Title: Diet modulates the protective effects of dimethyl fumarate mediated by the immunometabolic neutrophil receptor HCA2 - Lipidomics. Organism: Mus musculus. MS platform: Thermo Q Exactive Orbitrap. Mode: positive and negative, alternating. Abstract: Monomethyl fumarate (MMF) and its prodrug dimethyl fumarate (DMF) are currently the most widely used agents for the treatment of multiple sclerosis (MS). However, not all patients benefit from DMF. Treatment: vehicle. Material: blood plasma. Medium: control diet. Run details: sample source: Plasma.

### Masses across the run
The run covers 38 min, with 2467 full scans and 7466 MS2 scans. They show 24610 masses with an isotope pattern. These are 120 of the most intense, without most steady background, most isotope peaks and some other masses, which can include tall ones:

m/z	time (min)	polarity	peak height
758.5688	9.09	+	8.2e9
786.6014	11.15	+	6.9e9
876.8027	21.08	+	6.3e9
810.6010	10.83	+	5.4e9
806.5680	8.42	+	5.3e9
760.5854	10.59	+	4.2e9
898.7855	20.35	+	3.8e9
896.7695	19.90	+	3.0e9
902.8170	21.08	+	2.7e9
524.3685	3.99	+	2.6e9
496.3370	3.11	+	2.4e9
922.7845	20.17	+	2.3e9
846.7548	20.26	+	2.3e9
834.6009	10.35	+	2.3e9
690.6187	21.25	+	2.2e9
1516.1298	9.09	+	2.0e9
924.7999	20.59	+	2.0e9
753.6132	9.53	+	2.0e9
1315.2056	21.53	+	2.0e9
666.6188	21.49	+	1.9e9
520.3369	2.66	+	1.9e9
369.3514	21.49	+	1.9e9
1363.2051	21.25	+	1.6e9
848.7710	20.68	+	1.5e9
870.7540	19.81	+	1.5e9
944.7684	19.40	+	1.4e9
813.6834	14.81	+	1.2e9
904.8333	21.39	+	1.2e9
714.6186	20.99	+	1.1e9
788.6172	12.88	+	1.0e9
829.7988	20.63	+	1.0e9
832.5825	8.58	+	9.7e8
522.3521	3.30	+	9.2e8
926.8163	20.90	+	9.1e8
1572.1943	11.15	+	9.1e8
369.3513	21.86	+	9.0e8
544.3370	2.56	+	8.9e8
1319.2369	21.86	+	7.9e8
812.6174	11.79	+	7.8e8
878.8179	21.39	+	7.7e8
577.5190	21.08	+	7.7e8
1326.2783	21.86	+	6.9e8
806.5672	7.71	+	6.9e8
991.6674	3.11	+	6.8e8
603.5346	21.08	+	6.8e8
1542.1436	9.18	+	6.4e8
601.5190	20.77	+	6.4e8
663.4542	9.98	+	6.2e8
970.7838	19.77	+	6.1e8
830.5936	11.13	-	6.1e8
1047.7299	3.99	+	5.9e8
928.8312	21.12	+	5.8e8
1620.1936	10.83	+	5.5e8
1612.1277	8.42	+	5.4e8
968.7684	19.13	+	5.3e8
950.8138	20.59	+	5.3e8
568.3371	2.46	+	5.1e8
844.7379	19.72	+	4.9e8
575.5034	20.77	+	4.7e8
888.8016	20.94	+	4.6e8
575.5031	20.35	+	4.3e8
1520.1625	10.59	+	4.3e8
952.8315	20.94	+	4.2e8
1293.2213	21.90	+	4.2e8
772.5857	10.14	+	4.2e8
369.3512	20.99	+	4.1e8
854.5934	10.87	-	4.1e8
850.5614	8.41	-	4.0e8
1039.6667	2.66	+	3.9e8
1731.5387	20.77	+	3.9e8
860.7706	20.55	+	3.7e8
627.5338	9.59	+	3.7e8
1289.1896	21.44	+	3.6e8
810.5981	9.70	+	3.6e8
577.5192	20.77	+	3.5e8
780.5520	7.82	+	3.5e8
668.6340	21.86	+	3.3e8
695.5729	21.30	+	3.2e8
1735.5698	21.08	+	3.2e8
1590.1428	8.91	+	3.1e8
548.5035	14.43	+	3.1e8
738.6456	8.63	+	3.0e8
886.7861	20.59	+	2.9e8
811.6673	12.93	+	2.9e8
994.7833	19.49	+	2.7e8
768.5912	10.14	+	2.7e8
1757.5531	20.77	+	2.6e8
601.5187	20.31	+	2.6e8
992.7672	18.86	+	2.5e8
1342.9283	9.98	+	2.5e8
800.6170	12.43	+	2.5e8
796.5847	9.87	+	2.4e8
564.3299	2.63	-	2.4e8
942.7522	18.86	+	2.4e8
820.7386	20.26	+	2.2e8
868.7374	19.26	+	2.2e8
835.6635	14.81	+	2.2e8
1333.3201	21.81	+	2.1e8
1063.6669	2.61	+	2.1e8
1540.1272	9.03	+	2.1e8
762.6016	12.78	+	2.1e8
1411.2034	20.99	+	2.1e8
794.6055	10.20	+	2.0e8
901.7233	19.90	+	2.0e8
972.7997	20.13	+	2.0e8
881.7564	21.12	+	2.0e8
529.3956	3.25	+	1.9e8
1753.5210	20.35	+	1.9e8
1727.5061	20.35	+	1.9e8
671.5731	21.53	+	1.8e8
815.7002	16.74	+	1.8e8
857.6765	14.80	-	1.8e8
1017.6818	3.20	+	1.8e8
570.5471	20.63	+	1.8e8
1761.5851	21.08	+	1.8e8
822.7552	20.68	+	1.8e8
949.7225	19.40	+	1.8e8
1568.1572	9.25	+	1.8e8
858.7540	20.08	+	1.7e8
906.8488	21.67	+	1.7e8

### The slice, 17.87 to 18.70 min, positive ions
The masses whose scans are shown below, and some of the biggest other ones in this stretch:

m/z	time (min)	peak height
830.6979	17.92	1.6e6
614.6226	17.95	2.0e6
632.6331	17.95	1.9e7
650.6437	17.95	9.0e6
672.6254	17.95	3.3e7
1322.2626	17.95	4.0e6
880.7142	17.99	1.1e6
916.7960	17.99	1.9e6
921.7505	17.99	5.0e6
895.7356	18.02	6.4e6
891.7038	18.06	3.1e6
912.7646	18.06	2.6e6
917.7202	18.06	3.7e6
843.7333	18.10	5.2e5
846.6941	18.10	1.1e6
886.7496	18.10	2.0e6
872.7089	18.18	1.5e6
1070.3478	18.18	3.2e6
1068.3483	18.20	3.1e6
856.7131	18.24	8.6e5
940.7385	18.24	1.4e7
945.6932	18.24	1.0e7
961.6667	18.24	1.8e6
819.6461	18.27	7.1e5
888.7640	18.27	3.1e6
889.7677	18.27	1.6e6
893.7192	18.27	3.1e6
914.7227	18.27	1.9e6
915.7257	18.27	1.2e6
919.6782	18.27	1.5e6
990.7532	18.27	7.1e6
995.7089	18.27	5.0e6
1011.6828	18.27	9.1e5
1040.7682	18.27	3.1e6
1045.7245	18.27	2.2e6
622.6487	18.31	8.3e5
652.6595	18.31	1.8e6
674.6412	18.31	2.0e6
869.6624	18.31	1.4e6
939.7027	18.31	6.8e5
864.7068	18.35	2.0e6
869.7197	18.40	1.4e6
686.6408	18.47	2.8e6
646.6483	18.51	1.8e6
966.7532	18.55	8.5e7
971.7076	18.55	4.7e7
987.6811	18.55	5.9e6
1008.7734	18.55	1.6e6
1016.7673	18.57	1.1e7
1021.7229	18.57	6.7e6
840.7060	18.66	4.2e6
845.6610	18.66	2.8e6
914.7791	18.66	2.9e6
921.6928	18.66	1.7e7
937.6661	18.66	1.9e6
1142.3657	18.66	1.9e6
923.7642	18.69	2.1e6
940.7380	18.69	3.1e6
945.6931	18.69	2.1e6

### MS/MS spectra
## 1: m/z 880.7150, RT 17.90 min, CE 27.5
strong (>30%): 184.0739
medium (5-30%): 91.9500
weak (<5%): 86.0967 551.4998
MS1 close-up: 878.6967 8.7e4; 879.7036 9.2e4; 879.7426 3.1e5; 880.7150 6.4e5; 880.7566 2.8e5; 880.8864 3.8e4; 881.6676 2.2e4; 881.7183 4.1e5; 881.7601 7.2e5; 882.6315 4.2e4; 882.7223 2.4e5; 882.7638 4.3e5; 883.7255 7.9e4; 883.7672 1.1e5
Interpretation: Lipid: PC O-44:4 (C52H98NO7P, [M+H]+).
Assigned peaks: m/z 184.0739 C5H15NO4P+; m/z 86.0967 C5H12N+

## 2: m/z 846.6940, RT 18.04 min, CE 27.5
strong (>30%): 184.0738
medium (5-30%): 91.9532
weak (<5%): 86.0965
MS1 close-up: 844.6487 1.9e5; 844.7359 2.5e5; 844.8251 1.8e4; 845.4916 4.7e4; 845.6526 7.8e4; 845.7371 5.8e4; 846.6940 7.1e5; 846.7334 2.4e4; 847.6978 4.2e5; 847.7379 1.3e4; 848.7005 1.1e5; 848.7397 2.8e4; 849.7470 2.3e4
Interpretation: PC 40:0, C48H96NO8P, [M+H]+; phosphatidylcholine by its class-specific fragments.
Assigned peaks: m/z 184.0738 C5H15NO4P+

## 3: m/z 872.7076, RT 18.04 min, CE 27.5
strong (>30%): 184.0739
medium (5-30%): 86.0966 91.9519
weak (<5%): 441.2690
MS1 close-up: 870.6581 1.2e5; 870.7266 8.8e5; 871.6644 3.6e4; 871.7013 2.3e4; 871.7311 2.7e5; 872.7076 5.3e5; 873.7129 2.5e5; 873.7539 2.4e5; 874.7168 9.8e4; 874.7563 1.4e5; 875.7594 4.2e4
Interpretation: Lipid: PC 42:1 (C50H98NO8P, [M+H]+). Only the total of carbons and double bonds is known.
Assigned peaks: m/z 184.0739 C5H15NO4P+; m/z 86.0966 C5H12N+

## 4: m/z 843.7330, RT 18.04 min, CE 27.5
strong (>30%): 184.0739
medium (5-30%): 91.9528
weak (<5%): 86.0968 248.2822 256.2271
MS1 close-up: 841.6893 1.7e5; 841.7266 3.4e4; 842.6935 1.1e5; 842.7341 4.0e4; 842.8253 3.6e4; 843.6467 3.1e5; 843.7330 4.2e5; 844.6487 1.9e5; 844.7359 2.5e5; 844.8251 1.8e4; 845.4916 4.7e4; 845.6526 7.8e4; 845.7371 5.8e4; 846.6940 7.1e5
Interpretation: sphingomyelin; SM 44:1;O2; C49H99N2O6P; [M+H]+.
Assigned peaks: m/z 184.0739 C5H15NO4P+

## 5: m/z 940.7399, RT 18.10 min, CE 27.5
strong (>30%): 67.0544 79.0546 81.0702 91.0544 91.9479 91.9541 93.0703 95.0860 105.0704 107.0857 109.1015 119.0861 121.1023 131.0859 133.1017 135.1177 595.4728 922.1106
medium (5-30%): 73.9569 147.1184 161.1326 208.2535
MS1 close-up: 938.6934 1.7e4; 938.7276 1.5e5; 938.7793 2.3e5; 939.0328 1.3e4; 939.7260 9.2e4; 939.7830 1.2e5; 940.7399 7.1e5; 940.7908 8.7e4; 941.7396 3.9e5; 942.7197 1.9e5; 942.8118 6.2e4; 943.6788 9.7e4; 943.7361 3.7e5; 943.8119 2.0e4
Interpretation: Ion formula probably C61H98NO6+.
Assigned peaks: m/z 595.4728 C39H63O4+; m/z 161.1326 C12H17+; m/z 147.1184 C11H15+; m/z 135.1177 C10H15+; m/z 133.1017 C10H13+; m/z 131.0859 C10H11+; m/z 121.1023 C9H13+; m/z 119.0861 C9H11+; m/z 109.1015 C8H13+; m/z 107.0857 C8H11+; m/z 105.0704 C8H9+; m/z 95.0860 C7H11+; m/z 93.0703 C7H9+; m/z 91.0544 C7H7+; m/z 81.0702 C6H9+; m/z 79.0546 C6H7+; m/z 67.0544 C5H7+

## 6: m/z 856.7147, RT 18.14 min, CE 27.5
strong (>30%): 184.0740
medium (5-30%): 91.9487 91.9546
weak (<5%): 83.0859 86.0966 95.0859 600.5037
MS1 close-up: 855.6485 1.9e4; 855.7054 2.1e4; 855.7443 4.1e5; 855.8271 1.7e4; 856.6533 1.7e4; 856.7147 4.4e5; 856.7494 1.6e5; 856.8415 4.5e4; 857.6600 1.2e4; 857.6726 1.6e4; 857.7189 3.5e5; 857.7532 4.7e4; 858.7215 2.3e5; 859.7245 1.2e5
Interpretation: ether phosphatidylcholine; PC O-42:2; C50H98NO7P; [M+H]+.
Assigned peaks: m/z 184.0740 C5H15NO4P+; m/z 95.0859 C7H11+; m/z 86.0966 C5H12N+

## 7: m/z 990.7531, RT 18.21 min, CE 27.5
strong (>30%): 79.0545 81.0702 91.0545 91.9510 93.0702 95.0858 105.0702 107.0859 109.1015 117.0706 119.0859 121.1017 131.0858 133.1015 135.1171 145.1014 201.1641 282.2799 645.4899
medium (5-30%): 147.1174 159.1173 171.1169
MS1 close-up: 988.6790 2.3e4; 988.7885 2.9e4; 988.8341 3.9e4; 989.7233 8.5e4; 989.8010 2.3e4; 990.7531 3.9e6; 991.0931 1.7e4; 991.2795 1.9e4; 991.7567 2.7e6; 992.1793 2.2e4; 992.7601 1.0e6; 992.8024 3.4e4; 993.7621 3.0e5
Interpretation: Composition C65H100NO6+; not identified further. Class: Glycerolipids.
Assigned peaks: m/z 645.4899 C43H65O4+; m/z 282.2799 C18H36NO+; m/z 201.1641 C15H21+; m/z 171.1169 C13H15+; m/z 159.1173 C12H15+; m/z 147.1174 C11H15+; m/z 145.1014 C11H13+; m/z 135.1171 C10H15+; m/z 133.1015 C10H13+; m/z 131.0858 C10H11+; m/z 121.1017 C9H13+; m/z 119.0859 C9H11+; m/z 117.0706 C9H9+; m/z 109.1015 C8H13+; m/z 107.0859 C8H11+; m/z 105.0702 C8H9+; m/z 95.0858 C7H11+; m/z 93.0702 C7H9+; m/z 91.0545 C7H7+; m/z 81.0702 C6H9+; m/z 79.0545 C6H7+

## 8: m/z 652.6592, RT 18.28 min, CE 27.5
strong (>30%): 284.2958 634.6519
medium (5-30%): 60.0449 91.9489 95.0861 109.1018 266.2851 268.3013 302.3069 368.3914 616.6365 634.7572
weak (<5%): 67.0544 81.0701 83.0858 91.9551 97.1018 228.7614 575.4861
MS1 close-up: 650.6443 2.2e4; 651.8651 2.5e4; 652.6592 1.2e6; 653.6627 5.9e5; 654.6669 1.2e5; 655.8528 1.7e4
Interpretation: C42H85NO3, seen as [M+H]+: Cer 42:0;O2. Sum composition; the individual chains are not resolved. (ceramide).
Assigned peaks: m/z 634.6519 C42H84NO2+ loss of H2O; m/z 368.3914 C24H50NO+; m/z 302.3069 C18H40NO2+; m/z 284.2958 C18H38NO+; m/z 268.3013 C18H38N+; m/z 266.2851 C18H36N+; m/z 109.1018 C8H13+; m/z 97.1018 C7H13+; m/z 95.0861 C7H11+

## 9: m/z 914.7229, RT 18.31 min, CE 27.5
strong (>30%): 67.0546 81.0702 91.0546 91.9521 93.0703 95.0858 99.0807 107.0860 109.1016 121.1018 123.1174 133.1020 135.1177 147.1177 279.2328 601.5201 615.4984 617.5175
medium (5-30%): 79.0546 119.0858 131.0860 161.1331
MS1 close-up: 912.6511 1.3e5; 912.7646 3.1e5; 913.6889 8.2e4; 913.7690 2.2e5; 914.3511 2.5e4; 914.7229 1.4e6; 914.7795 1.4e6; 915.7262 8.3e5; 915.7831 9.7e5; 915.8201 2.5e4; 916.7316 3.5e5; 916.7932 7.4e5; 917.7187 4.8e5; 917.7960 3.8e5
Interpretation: Likely formula C59H92O6 ([M+NH4]+, ion C59H96NO6+). Class: Glycerolipids. This scan alone may not settle the call.
Assigned peaks: m/z 617.5175 C39H69O5+; m/z 615.4984 C39H67O5+; m/z 601.5201 C39H69O4+; m/z 279.2328 C18H31O2+; m/z 161.1331 C12H17+; m/z 147.1177 C11H15+; m/z 135.1177 C10H15+; m/z 133.1020 C10H13+; m/z 131.0860 C10H11+; m/z 123.1174 C9H15+; m/z 121.1018 C9H13+; m/z 119.0858 C9H11+; m/z 109.1016 C8H13+; m/z 107.0860 C8H11+; m/z 99.0807 C6H11O+; m/z 95.0858 C7H11+; m/z 93.0703 C7H9+; m/z 91.0546 C7H7+; m/z 81.0702 C6H9+; m/z 79.0546 C6H7+; m/z 67.0546 C5H7+

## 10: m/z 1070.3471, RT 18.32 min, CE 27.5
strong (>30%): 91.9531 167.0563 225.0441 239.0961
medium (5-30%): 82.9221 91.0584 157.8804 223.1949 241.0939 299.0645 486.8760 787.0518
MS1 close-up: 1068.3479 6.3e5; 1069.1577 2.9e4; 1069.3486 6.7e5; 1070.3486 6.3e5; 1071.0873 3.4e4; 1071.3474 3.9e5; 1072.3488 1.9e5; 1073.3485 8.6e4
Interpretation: Likely siloxane background ion.

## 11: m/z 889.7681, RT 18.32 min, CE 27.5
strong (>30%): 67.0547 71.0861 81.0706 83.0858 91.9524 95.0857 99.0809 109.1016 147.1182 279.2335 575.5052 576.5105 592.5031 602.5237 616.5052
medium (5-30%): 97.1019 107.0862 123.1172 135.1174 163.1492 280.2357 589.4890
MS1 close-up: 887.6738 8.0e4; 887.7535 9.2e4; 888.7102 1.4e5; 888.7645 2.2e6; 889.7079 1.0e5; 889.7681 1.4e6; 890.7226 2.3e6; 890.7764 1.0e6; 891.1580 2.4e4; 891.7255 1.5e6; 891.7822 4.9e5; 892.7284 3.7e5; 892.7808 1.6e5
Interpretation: Ion formula probably C55H102NO7+.

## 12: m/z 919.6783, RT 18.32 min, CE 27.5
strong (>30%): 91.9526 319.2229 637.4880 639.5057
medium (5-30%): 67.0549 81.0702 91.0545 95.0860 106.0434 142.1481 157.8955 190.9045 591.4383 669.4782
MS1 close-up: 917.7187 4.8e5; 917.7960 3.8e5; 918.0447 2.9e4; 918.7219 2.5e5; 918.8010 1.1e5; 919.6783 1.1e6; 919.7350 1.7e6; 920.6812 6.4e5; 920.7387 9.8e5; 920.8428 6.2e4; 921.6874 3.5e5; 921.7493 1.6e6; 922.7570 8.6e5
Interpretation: Comes out with scan 9, and the two masses fit one molecule, C59H92O6, as [M+NH4]+ there and [M+Na]+ here. The ion is then C59H92NaO6+.

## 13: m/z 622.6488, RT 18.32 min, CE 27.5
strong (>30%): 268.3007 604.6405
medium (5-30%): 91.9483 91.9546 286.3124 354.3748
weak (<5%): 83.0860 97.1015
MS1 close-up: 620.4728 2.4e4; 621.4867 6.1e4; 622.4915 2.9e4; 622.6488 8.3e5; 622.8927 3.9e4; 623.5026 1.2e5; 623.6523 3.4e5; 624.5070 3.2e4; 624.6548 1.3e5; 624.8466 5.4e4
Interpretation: Likely formula C41H83NO2 ([M+H]+, ion C41H84NO2+). Class: Fatty Acyls.
Structure candidates for C41H83NO2 [M+H]+, most likely first: CCCCCCCCCCCCCCCCCCCCCCC(=O)NC(C)C(O)CCCCCCCCCCCCCCC (in silico), p=0.19; something else, p=0.81
Assigned peaks: m/z 604.6405 C41H82NO+ loss of H2O; m/z 354.3748 C23H48NO+; m/z 286.3124 C18H40NO+; m/z 268.3007 C18H38N+

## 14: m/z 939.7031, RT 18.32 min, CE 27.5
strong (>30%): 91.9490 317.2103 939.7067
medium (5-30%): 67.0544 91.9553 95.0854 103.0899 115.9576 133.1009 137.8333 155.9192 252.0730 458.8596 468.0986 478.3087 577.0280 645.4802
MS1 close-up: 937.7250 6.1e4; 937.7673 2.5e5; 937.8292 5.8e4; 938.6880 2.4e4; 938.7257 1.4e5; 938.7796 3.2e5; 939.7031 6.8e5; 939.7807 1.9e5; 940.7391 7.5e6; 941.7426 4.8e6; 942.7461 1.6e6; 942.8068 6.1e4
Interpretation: Low-mass fragments fit 95.0854 C7H11+, 67.0544 C5H7+. No confident formula. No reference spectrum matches.

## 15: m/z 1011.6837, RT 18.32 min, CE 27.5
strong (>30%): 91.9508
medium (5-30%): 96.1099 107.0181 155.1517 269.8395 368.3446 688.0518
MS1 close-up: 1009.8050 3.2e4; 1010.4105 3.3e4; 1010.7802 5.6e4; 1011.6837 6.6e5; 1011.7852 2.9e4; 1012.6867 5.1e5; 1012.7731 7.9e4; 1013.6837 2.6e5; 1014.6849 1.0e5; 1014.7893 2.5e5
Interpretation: Appears at about the same time as scan 7, and together they fit one molecule, C65H96O6, as [M+NH4]+ there and [M+K]+ here. So this ion is probably C65H96KO6+.

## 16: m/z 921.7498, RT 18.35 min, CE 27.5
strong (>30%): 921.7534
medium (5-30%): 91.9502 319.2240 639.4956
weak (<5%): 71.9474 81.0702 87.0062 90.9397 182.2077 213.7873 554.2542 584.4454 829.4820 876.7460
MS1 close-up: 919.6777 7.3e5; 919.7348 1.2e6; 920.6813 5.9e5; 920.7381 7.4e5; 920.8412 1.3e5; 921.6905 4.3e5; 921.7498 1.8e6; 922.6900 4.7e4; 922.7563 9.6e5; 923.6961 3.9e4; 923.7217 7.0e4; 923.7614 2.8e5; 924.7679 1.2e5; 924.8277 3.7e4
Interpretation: Ion formula probably C57H102NaO7+.
Assigned peaks: m/z 921.7534 precursor; m/z 319.2240 C18H32NaO3+; m/z 87.0062 CH4NaO3+; m/z 81.0702 C6H9+

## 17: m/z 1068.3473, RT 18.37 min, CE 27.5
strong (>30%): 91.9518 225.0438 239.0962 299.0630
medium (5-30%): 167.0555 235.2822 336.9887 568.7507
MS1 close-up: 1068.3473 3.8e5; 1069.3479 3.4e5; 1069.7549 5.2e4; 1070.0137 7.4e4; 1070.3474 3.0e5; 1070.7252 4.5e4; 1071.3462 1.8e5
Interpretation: Likely siloxane background ion.

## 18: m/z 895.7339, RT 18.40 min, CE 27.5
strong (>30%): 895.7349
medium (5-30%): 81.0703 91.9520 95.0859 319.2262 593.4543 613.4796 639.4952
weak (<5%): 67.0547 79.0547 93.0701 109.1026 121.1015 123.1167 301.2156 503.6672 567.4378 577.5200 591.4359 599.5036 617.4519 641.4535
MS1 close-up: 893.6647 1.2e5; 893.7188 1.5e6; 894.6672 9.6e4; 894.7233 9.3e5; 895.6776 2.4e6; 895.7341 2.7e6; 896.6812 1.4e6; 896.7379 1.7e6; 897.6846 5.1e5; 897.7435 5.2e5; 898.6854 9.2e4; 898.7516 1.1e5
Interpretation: Ion formula probably C55H100NaO7+.
Assigned peaks: m/z 895.7349 precursor; m/z 639.4952 C39H68NaO5+; m/z 613.4796 C37H66NaO5+; m/z 593.4543 C37H62NaO4+; m/z 567.4378 C35H60NaO4+; m/z 123.1167 C9H15+; m/z 121.1015 C9H13+; m/z 109.1026 C8H13+; m/z 95.0859 C7H11+; m/z 93.0701 C7H9+; m/z 81.0703 C6H9+; m/z 79.0547 C6H7+; m/z 67.0547 C5H7+

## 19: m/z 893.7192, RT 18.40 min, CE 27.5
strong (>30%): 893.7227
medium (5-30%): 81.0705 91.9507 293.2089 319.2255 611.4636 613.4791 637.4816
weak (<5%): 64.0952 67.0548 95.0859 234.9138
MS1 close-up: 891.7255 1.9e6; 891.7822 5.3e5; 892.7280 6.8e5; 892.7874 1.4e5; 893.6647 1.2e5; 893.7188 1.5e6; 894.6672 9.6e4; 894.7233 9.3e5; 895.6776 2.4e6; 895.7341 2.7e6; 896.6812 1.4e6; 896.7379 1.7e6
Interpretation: Ion formula probably C55H98NaO7+.
Assigned peaks: m/z 893.7227 precursor; m/z 637.4816 C39H66NaO5+; m/z 613.4791 C37H66NaO5+; m/z 611.4636 C37H64NaO5+; m/z 293.2089 C16H30NaO3+; m/z 95.0859 C7H11+; m/z 81.0705 C6H9+; m/z 67.0548 C5H7+

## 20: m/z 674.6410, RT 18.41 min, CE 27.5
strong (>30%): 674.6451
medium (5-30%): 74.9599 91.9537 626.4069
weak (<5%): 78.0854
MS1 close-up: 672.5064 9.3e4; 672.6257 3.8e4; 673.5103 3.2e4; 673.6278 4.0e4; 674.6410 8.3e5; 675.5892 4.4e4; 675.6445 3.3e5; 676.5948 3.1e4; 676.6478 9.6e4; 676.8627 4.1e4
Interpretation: Appears at about the same time as scan 8, and together they fit one molecule, C42H85NO3, as [M+H]+ there and [M+Na]+ here. So this ion is probably C42H85NNaO3+.

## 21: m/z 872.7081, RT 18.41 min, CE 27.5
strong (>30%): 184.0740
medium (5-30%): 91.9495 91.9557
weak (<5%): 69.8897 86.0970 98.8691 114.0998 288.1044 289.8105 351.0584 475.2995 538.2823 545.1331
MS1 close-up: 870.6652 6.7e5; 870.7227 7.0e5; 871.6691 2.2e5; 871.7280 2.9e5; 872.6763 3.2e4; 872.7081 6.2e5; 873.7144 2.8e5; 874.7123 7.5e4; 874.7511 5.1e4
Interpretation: Lipid: PC 42:1 (C50H98NO8P, [M+H]+).
Assigned peaks: m/z 184.0740 C5H15NO4P+

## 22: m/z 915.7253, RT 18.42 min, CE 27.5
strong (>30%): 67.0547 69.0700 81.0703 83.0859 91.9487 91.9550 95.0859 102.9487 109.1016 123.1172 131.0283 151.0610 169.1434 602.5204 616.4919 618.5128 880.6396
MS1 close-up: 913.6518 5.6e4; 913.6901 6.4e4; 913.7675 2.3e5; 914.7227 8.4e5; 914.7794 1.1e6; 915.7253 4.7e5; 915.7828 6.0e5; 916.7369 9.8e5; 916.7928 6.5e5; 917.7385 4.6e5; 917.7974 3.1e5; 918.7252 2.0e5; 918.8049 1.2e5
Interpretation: Ion formula probably C59H96NO6+. Class: Glycerolipids. What was isolated is the M+1 isotope of that ion. The spectrum may be mixed.

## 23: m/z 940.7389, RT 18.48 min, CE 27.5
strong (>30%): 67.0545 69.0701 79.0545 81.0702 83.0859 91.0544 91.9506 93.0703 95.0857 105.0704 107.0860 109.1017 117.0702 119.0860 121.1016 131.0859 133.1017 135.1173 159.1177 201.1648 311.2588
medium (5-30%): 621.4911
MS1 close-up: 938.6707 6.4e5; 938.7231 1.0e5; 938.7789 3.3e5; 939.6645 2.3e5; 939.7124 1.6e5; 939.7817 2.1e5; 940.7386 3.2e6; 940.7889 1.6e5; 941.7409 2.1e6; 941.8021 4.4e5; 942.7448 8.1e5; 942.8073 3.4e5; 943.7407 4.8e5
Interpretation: Ion formula probably C61H98NO6+.
Assigned peaks: m/z 621.4911 C41H65O4+; m/z 311.2588 C19H35O3+; m/z 201.1648 C15H21+; m/z 159.1177 C12H15+; m/z 135.1173 C10H15+; m/z 133.1017 C10H13+; m/z 131.0859 C10H11+; m/z 121.1016 C9H13+; m/z 119.0860 C9H11+; m/z 117.0702 C9H9+; m/z 109.1017 C8H13+; m/z 107.0860 C8H11+; m/z 105.0704 C8H9+; m/z 95.0857 C7H11+; m/z 93.0703 C7H9+; m/z 91.0544 C7H7+; m/z 83.0859 C6H11+; m/z 81.0702 C6H9+; m/z 79.0545 C6H7+; m/z 69.0701 C5H9+; m/z 67.0545 C5H7+

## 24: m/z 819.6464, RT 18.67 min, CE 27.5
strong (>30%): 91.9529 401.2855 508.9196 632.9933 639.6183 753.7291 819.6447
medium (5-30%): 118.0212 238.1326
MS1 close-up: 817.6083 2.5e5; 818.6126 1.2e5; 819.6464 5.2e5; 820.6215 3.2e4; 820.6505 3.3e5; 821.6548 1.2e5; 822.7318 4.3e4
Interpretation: Composition C51H88NaO6+; not identified further. This ion alone may not settle the call. Much of the strong signal is not assigned to this ion.

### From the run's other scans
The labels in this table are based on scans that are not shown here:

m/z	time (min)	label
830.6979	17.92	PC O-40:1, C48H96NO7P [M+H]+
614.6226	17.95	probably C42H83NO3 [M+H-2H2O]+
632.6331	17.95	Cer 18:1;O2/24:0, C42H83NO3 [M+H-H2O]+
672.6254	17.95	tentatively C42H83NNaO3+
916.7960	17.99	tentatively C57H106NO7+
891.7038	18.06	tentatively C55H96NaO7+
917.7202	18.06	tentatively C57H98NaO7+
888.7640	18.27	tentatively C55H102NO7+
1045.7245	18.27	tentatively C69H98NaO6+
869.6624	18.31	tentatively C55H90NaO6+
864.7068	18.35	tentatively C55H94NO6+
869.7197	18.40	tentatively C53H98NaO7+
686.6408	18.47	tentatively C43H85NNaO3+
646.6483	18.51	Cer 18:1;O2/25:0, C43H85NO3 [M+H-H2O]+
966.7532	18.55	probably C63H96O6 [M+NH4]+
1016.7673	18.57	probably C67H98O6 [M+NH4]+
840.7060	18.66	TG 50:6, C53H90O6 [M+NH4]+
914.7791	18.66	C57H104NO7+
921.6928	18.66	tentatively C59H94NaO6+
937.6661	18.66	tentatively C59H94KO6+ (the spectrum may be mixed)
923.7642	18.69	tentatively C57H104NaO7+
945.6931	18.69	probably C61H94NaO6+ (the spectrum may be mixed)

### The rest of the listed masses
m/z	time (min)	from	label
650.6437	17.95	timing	probably [M+H]+ of the molecule that gives 672.6254 (tentatively C42H83NO3)
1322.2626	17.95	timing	probably [2M+Na]+ of the molecule that gives 632.6331 (Cer 18:1;O2/24:0)
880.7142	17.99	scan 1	PC O-44:4, C52H98NO7P [M+H]+
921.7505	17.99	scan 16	tentatively C57H102NaO7+
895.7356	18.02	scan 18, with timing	tentatively C55H100NaO7+, though it may just be [M+H]+ of the molecule that gives 917.7202 (tentatively C57H98O7)
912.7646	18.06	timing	probably [M+NH4]+ of the molecule that gives 917.7202 (tentatively C57H98O7)
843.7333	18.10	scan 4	SM 44:1;O2, C49H99N2O6P [M+H]+
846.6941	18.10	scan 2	PC 40:0, C48H96NO8P [M+H]+
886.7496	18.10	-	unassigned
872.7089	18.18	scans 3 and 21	PC 42:1, C50H98NO8P [M+H]+
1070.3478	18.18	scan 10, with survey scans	probably an isotope peak of 1068.3483
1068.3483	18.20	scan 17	probably a siloxane background ion
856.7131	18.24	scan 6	PC O-42:2, C50H98NO7P [M+H]+
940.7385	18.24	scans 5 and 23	tentatively C61H98NO6+, which with 945.6932 and 961.6667 fits [M+NH4]+ of C61H94O6
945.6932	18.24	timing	probably [M+Na]+ of the molecule that gives 940.7385 (tentatively C61H94O6)
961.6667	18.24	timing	probably [M+K]+ of the molecule that gives 940.7385 (tentatively C61H94O6)
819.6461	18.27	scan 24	probably C51H88NaO6+ (the spectrum may be mixed)
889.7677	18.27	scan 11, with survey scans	probably an isotope peak of 888.7640
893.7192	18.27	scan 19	tentatively C55H98NaO7+
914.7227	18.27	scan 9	probably C59H92O6 [M+NH4]+
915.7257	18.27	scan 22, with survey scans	probably an isotope peak of 914.7227
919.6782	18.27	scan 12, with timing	probably [M+Na]+ of the molecule that gives 914.7227 (C59H92O6)
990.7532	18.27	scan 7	C65H100NO6+, which with 995.7089 and 1011.6828 fits [M+NH4]+ of C65H96O6
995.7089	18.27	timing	probably [M+Na]+ of the molecule that gives 990.7532 (C65H96O6)
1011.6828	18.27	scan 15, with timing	probably [M+K]+ of the molecule that gives 990.7532 (C65H96O6)
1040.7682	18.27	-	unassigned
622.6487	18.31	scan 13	probably C41H83NO2 [M+H]+
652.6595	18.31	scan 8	putatively Cer 42:0;O2, C42H85NO3 [M+H]+
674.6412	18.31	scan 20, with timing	probably [M+Na]+ of the molecule that gives 652.6595 (putatively Cer 42:0;O2)
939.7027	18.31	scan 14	unassigned
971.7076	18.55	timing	probably [M+Na]+ of the molecule that gives 966.7532 (C63H96O6)
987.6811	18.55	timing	probably [M+K]+ of the molecule that gives 966.7532 (C63H96O6)
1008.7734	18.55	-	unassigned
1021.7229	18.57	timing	probably [M+Na]+ of the molecule that gives 1016.7673 (C67H98O6)
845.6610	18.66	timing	probably [M+Na]+ of the molecule that gives 840.7060 (TG 50:6)
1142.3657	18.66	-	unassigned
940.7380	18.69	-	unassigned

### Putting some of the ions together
- At 17.95 min, 2 masses probably come from one molecule, Cer 18:1;O2/24:0 (C42H83NO3): 632.6331 [M+H-H2O]+ and 1322.2626 [2M+Na]+.
- At 17.95 min, 2 masses probably come from one molecule, C42H83NO3: 672.6254 [M+Na]+ and 650.6437 [M+H]+.
- At 18.06 min, 2 masses probably come from one molecule, C57H98O7: 917.7202 [M+Na]+ and 912.7646 [M+NH4]+.
- At 18.24 min, 3 masses probably come from one molecule, C61H94O6: 940.7385 [M+NH4]+, 945.6932 [M+Na]+ and 961.6667 [M+K]+.
- At 18.27 min, 2 masses probably come from one molecule, C59H92O6: 914.7227 [M+NH4]+ and 919.6782 [M+Na]+.
- At 18.27 min, 3 masses probably come from one molecule, C65H96O6: 990.7532 [M+NH4]+, 995.7089 [M+Na]+ and 1011.6828 [M+K]+.
- At 18.31 min, 2 masses probably come from one molecule, putatively Cer 42:0;O2 (C42H85NO3): 652.6595 [M+H]+ and 674.6412 [M+Na]+.
- At 18.55 min, 3 masses probably come from one molecule, C63H96O6: 966.7532 [M+NH4]+, 971.7076 [M+Na]+ and 987.6811 [M+K]+.
- At 18.57 min, 2 masses probably come from one molecule, C67H98O6: 1016.7673 [M+NH4]+ and 1021.7229 [M+Na]+.
- At 18.66 min, 2 masses probably come from one molecule, TG 50:6 (C53H90O6): 840.7060 [M+NH4]+ and 845.6610 [M+Na]+.